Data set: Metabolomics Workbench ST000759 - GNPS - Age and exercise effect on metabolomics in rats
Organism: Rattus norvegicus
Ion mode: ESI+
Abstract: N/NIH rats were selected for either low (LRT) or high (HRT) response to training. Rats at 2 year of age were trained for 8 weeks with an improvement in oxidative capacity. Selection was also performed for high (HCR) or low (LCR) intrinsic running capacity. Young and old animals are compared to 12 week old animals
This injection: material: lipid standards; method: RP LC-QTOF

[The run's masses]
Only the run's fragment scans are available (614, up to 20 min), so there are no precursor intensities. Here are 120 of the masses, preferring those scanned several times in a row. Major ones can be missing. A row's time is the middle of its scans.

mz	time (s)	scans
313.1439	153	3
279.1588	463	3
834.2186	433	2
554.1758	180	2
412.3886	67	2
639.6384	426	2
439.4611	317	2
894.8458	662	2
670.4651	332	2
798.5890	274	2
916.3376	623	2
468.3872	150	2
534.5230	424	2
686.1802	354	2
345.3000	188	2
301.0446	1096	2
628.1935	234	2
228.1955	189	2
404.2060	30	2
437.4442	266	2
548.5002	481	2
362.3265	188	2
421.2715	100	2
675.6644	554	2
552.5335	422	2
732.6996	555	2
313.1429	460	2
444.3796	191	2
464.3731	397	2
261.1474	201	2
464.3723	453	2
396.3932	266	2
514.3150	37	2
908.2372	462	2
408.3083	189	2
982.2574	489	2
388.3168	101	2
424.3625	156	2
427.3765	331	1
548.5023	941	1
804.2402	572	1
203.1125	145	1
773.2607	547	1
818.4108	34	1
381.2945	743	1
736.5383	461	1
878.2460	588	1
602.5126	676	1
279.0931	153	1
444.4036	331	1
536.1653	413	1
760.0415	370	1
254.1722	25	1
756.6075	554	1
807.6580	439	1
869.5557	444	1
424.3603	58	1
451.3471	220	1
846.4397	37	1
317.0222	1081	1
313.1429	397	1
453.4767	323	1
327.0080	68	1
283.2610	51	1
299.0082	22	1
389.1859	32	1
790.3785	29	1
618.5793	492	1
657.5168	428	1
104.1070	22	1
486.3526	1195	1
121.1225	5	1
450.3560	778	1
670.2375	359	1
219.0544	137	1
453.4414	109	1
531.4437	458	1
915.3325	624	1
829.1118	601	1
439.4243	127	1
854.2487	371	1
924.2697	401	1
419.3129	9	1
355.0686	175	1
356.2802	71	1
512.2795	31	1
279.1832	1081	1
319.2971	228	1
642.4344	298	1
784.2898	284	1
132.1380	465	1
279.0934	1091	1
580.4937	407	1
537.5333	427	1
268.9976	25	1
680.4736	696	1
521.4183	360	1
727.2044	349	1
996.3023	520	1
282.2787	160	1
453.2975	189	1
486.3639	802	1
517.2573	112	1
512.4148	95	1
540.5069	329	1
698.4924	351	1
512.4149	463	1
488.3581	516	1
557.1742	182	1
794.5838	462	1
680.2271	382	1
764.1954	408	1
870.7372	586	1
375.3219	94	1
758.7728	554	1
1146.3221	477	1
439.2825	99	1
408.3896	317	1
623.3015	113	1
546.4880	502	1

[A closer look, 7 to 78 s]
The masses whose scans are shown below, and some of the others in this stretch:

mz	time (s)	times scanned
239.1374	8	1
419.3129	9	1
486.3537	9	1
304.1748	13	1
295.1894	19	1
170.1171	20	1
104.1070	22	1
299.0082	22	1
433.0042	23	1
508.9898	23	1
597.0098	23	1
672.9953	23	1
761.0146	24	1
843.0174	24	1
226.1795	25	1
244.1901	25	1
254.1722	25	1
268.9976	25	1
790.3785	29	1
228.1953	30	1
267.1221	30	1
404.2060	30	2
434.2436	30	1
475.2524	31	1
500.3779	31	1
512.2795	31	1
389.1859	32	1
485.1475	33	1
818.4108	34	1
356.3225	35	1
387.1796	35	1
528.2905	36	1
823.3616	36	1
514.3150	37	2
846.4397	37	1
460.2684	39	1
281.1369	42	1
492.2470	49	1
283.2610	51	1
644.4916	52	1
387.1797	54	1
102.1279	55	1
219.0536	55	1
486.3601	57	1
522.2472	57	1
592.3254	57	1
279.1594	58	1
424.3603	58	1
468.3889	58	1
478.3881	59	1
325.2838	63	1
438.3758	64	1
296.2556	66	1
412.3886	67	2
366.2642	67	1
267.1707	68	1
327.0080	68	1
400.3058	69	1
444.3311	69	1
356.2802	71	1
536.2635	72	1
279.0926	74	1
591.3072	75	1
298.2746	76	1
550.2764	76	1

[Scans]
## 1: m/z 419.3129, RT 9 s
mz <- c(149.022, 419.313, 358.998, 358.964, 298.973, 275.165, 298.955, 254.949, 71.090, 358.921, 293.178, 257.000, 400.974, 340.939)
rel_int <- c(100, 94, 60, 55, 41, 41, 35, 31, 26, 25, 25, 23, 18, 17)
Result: Ion formula probably C26H43O4+. This spectrum alone may not be enough to confirm it.

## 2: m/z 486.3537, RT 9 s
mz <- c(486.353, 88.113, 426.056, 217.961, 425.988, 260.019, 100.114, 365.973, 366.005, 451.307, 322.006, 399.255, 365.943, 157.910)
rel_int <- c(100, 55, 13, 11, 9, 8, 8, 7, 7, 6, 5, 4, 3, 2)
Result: By mass alone: 100.114 C6H14N+, 88.113 C5H14N+. Formula: undetermined. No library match.

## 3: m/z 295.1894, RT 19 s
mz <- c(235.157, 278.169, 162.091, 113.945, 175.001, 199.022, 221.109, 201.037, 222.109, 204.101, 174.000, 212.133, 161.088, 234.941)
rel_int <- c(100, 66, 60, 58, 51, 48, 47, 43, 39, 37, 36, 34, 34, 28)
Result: Formula: undetermined. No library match.

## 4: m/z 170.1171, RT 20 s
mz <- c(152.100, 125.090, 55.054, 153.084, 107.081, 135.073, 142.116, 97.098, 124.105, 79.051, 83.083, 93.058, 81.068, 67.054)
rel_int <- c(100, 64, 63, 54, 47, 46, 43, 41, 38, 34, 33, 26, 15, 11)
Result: By mass alone: 55.054 C4H7+. Formula: undetermined. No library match.

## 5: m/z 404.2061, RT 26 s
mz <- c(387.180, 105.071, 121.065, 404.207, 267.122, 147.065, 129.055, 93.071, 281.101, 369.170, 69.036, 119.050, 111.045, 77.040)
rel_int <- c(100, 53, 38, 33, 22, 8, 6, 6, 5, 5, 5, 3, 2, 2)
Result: Ion C22H30NO6+, likely [M+NH4]+ of C22H26O6; structure open.
Ranked candidates for C22H26O6 [M+NH4]+: Cc1ccc(C2OC3COC(c4ccc(C)cc4)OC3C(C(O)CO)O2)cc1 0.47; Cc1cccc(C2OC3COC(c4cccc(C)c4)OC3C(C(O)CO)O2)c1 0.06; Cc1ccccc1C1OC2COC(c3ccccc3C)OC2C(C(O)CO)O1 0.05; Cc1ccc(C2OCC(C3OC(c4ccc(C)cc4)OC3C(O)CO)O2)cc1 0.04; something else 0.38
Annotated peaks: m/z 93.071 C7H9+; m/z 105.071 C8H9+; m/z 121.065 C8H9O+; m/z 129.055 C6H9O3+; m/z 147.065 C6H11O4+; m/z 267.122 C14H19O5+ (loss of C8H11NO); m/z 281.101 C14H17O6+ (loss of C8H13N); m/z 369.170 C22H25O5+ (loss of H2O + NH3); m/z 387.180 C22H27O6+ (loss of NH3); m/z 404.207 C22H30NO6+ (precursor)

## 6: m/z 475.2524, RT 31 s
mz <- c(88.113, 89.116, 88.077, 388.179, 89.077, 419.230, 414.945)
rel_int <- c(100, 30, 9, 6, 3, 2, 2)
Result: By mass alone: 88.113 C5H14N+, 88.077 C4H10NO+. Formula: undetermined. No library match.

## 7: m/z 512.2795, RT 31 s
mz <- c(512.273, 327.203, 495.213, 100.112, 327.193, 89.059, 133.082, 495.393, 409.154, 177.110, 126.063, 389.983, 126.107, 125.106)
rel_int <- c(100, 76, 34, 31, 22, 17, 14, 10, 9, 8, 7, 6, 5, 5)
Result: By mass alone: 100.112 C6H14N+, 89.059 C4H9O2+. Formula: undetermined. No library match.

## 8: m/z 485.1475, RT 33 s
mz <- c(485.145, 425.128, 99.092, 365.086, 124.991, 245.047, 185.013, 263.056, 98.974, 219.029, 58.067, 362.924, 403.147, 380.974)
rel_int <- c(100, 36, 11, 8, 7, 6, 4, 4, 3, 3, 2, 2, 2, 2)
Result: Losses from the precursor: C2H4O2 to 425.128. By mass alone: 99.092 C5H11N2+. Formula candidates: C23H25N4O6S+, score 0.14. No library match.

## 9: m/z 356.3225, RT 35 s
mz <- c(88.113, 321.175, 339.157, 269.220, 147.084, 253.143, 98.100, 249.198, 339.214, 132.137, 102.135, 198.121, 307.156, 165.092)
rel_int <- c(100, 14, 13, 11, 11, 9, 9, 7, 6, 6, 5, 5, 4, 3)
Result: By mass alone: 132.137 C7H18NO+, 88.113 C5H14N+. Formula: undetermined. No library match.

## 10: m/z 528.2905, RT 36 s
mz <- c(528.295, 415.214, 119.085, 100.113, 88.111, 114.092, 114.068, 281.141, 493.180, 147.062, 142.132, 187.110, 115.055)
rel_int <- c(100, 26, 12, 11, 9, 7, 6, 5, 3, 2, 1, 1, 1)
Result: By mass alone: 142.132 C7H16N3+, 100.113 C6H14N+, 88.111 C5H14N+. Formula: undetermined. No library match.

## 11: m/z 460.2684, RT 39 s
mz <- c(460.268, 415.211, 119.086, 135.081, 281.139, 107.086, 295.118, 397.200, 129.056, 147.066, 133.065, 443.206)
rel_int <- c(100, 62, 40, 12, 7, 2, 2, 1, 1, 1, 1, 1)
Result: Ion formula probably C26H38NO6+.
Annotated peaks: m/z 119.086 C9H11+; m/z 135.081 C9H11O+; m/z 281.139 C15H21O5+ (loss of C11H17NO); m/z 415.211 C24H31O6+ (loss of C2H7N); m/z 460.268 C26H38NO6+ (precursor)

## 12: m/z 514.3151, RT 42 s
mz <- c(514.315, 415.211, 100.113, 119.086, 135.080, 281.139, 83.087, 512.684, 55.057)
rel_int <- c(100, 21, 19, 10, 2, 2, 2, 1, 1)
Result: By mass alone: 100.113 C6H14N+, 83.087 C6H11+. Formula candidates: C30H44NO6+, score 0.26. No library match.

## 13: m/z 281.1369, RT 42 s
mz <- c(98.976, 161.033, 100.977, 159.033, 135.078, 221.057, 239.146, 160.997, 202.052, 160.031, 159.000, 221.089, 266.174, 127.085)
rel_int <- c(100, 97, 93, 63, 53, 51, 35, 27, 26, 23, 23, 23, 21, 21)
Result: Losses from the precursor: C6H10O4 to 135.078. Formula: undetermined. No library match.

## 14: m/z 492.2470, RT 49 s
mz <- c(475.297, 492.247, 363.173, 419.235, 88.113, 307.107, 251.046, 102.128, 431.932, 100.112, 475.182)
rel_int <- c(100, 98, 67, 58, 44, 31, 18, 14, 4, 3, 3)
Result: By mass alone: 102.128 C6H16N+, 88.113 C5H14N+. Formula: undetermined. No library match.

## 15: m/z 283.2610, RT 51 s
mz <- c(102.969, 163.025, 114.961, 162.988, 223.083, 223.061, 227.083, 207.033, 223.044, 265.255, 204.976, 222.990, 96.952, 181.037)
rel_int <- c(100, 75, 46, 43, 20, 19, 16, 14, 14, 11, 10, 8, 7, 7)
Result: Ion formula probably C18H35O2+. Much of the strong signal is not assigned to this ion.

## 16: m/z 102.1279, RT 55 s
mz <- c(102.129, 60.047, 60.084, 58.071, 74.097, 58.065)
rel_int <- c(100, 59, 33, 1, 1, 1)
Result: Ion formula probably C6H16N+.

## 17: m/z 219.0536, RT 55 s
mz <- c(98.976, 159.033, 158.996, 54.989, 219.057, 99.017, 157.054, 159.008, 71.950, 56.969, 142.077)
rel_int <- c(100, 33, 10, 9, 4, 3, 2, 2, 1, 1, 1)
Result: Likely metal adduct ion.

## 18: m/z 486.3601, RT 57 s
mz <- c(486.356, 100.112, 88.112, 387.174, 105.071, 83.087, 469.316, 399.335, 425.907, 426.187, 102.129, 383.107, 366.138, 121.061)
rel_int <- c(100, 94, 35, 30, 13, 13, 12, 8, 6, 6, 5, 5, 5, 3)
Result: By mass alone: 102.129 C6H16N+, 100.112 C6H14N+, 88.112 C5H14N+, 83.087 C6H11+. Formula: undetermined. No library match.

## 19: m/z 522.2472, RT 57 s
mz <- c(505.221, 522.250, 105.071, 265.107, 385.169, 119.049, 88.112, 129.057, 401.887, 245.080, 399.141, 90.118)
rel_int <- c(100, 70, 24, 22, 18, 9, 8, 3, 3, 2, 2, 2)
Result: Losses from the precursor: NH3 to 505.221. By mass alone: 88.112 C5H14N+. Formula candidates: C30H36NO7+, score 0.42; C25H36N3O9+, score 0.09. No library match.

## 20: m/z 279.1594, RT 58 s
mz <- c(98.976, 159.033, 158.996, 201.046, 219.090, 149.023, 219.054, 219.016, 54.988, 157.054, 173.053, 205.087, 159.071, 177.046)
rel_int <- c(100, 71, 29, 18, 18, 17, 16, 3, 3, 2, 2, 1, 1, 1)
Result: Likely calcium adduct ion: CaC10H27N2O4+.

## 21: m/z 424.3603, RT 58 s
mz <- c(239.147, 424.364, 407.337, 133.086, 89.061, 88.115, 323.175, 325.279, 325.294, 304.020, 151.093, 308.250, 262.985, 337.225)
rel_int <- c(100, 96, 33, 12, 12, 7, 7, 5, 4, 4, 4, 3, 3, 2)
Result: Tentatively Laureth-5, CCCCCCCCCCCCOCCOCCOCCOCCOCCO or a related isomer (C22H46O6, [M+NH4]+). This scan alone may not settle the call.
Annotated peaks: m/z 239.147 C10H23O6+ (loss of C12H27N); m/z 407.337 C22H47O6+ (loss of NH3); m/z 424.364 C22H50NO6+ (precursor)

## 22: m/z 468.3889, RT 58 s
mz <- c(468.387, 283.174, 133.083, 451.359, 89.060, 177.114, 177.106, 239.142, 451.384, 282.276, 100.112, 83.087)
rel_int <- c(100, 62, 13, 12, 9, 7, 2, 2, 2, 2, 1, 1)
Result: Tentatively Hexaethylene glycol monododecyl ether, CCCCCCCCCCCCOCCOCCOCCOCCOCCOCCO or a related isomer (C24H50O7, [M+NH4]+). Likely class: Organooxygen compounds.
Ranked candidates for C24H50O7 [M+NH4]+: Hexaethylene glycol monododecyl ether, CCCCCCCCCCCCOCCOCCOCCOCCOCCOCCO 0.27; CCCCCCCCCCC(C)OCCOCCOCCOCCOCCOCCO (in silico) 0.04; CCCCCCCC(CCCC)OCCOCCOCCOCCOCCOCCO 0.03; something else 0.66
Annotated peaks: m/z 283.174 C12H27O7+ (loss of C12H27N); m/z 451.359 C24H51O7+ (loss of NH3); m/z 468.387 C24H54NO7+ (precursor)

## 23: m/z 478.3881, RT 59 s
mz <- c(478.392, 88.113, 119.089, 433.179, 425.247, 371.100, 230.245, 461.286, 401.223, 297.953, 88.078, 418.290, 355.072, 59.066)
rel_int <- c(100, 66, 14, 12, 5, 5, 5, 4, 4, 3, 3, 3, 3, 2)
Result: Ion formula probably C29H52NO4+. This scan alone may not settle the call.
Annotated peaks: m/z 88.113 C5H14N+; m/z 478.392 C29H52NO4+ (precursor)

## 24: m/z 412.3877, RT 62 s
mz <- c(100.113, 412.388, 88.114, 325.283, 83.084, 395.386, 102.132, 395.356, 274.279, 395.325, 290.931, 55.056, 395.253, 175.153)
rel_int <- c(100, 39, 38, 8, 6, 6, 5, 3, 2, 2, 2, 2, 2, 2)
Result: By mass alone: 100.113 C6H14N+, 88.114 C5H14N+, 83.084 C6H11+. Formula candidates: C24H50N3O2+, score 0.34. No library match.

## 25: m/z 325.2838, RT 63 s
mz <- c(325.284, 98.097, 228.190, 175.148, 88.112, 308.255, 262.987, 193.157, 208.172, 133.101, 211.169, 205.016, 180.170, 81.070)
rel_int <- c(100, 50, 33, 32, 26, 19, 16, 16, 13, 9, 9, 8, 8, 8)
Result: Ion formula probably C19H37N2O2+.
Ranked candidates: 5-amino-4-hydroxy-N,N-bis(prop-2-enyl)tridecanamide, C=CCN(CC=C)C(=O)CCC(O)C(N)CCCCCCCC as [M+H]+ 0.16; CC1(C)C2CCC(C2)C1CC1OCC(CN2CCCCC2)O1 as [M+NH4]+ 0.08; something else 0.76
Annotated peaks: m/z 81.070 C6H9+; m/z 88.112 C5H14N+; m/z 98.097 C6H12N+; m/z 133.101 C10H13+; m/z 175.148 C13H19+; m/z 193.157 C13H21O+ (loss of C6H16N2O); m/z 208.172 C13H22NO+ (loss of C6H15NO); m/z 211.169 C13H23O2+ (loss of C6H14N2); m/z 308.255 C19H34NO2+ (loss of NH3); m/z 325.284 C19H37N2O2+ (precursor)

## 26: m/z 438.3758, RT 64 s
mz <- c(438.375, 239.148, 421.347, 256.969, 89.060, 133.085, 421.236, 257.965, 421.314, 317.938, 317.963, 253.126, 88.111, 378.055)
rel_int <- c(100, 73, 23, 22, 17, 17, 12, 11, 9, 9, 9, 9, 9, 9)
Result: Ion formula probably C23H52NO6+. This spectrum alone may not be enough to confirm it.

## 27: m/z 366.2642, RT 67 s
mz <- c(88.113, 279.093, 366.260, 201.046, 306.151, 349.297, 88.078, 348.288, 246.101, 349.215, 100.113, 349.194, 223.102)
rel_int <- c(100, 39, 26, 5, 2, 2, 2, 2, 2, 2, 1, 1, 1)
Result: Ion formula probably C21H36NO4+. This scan alone may not settle the call.
Annotated peaks: m/z 88.113 C5H14N+; m/z 366.260 C21H36NO4+ (precursor)

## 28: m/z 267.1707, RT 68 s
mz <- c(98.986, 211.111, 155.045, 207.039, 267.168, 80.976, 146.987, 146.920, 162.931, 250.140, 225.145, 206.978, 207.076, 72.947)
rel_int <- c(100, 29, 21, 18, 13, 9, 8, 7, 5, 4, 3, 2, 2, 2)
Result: The ion is C12H28O4P+. This scan alone may not settle the call. Much of the strong signal is not assigned to this ion.

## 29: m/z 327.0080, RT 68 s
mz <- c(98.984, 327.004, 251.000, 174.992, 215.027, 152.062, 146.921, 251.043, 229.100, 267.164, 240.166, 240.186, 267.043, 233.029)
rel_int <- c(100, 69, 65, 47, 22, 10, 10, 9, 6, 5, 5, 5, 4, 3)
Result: Formula: undetermined. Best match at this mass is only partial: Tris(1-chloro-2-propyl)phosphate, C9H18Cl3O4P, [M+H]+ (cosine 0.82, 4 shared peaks).

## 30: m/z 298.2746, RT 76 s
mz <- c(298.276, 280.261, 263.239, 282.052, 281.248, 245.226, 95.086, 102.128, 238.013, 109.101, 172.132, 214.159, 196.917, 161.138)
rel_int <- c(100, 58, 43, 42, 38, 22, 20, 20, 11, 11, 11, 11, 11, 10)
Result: Ion formula probably C18H36NO2+.
Annotated peaks: m/z 95.086 C7H11+; m/z 109.101 C8H13+ (loss of C10H23NO2); m/z 172.132 C9H18NO2+ (loss of C9H18); m/z 245.226 C18H29+ (loss of 2 H2O + NH3); m/z 263.239 C18H31O+ (loss of H2O + NH3); m/z 280.261 C18H34NO+ (loss of H2O); m/z 281.248 C18H33O2+ (loss of NH3); m/z 298.276 C18H36NO2+ (precursor)

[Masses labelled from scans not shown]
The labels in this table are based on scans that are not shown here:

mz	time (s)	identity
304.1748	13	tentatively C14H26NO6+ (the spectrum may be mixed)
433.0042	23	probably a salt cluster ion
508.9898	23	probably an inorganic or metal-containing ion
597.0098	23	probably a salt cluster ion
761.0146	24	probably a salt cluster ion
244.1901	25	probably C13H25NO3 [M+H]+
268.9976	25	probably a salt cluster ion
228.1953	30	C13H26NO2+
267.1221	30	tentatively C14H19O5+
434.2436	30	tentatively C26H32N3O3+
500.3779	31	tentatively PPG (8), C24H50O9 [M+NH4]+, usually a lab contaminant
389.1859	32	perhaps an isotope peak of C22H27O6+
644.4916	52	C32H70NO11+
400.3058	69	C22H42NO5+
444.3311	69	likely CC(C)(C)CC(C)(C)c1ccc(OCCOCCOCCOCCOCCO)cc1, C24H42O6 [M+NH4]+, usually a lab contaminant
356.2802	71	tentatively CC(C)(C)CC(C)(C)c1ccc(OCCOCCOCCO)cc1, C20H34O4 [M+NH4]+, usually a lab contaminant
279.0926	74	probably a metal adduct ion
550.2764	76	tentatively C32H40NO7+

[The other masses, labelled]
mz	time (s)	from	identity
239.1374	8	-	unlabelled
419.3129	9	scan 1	tentatively C26H43O4+
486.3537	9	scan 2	unlabelled
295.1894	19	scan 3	unlabelled
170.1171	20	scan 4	unlabelled
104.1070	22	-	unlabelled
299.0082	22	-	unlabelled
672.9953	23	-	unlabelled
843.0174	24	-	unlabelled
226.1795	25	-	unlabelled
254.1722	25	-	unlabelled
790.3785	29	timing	probably [2M+NH4]+ of the molecule that gives 404.2060 (C22H26O6)
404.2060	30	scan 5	probably C22H26O6 [M+NH4]+
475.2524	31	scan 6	unlabelled
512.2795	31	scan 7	unlabelled
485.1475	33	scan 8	unlabelled
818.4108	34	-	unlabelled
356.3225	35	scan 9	unlabelled
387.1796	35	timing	probably [M+H]+ of the molecule that gives 404.2060 (C22H26O6)
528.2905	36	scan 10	unlabelled
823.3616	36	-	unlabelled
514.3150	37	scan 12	unlabelled
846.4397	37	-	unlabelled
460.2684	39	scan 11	tentatively C26H38NO6+
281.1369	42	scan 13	unlabelled
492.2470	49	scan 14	unlabelled
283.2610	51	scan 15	tentatively C18H35O2+ (the spectrum may be mixed)
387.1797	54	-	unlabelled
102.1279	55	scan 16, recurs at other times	tentatively C6H16N+ (perhaps background, or a peak's tail)
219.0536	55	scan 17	probably a metal adduct ion
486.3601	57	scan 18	unlabelled
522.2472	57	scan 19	unlabelled
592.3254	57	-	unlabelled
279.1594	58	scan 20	probably a calcium adduct ion
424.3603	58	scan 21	tentatively Laureth-5 or an isomer, C22H46O6 [M+NH4]+, usually a lab contaminant
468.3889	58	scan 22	tentatively Hexaethylene glycol monododecyl ether or an isomer, C24H50O7 [M+NH4]+, usually a lab contaminant
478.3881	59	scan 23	tentatively C29H52NO4+
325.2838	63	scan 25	tentatively C19H37N2O2+
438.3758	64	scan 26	tentatively C23H52NO6+
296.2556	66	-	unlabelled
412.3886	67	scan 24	unlabelled
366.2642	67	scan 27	tentatively C21H36NO4+
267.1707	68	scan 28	probably C12H28O4P+ (the spectrum may be mixed)
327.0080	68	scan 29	unlabelled
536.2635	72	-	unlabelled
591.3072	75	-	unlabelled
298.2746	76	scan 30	tentatively C18H36NO2+

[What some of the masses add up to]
- At 30 s, 3 masses probably come from one molecule, C22H26O6: 404.2060 [M+NH4]+, 387.1796 [M+H]+ and 790.3785 [2M+NH4]+.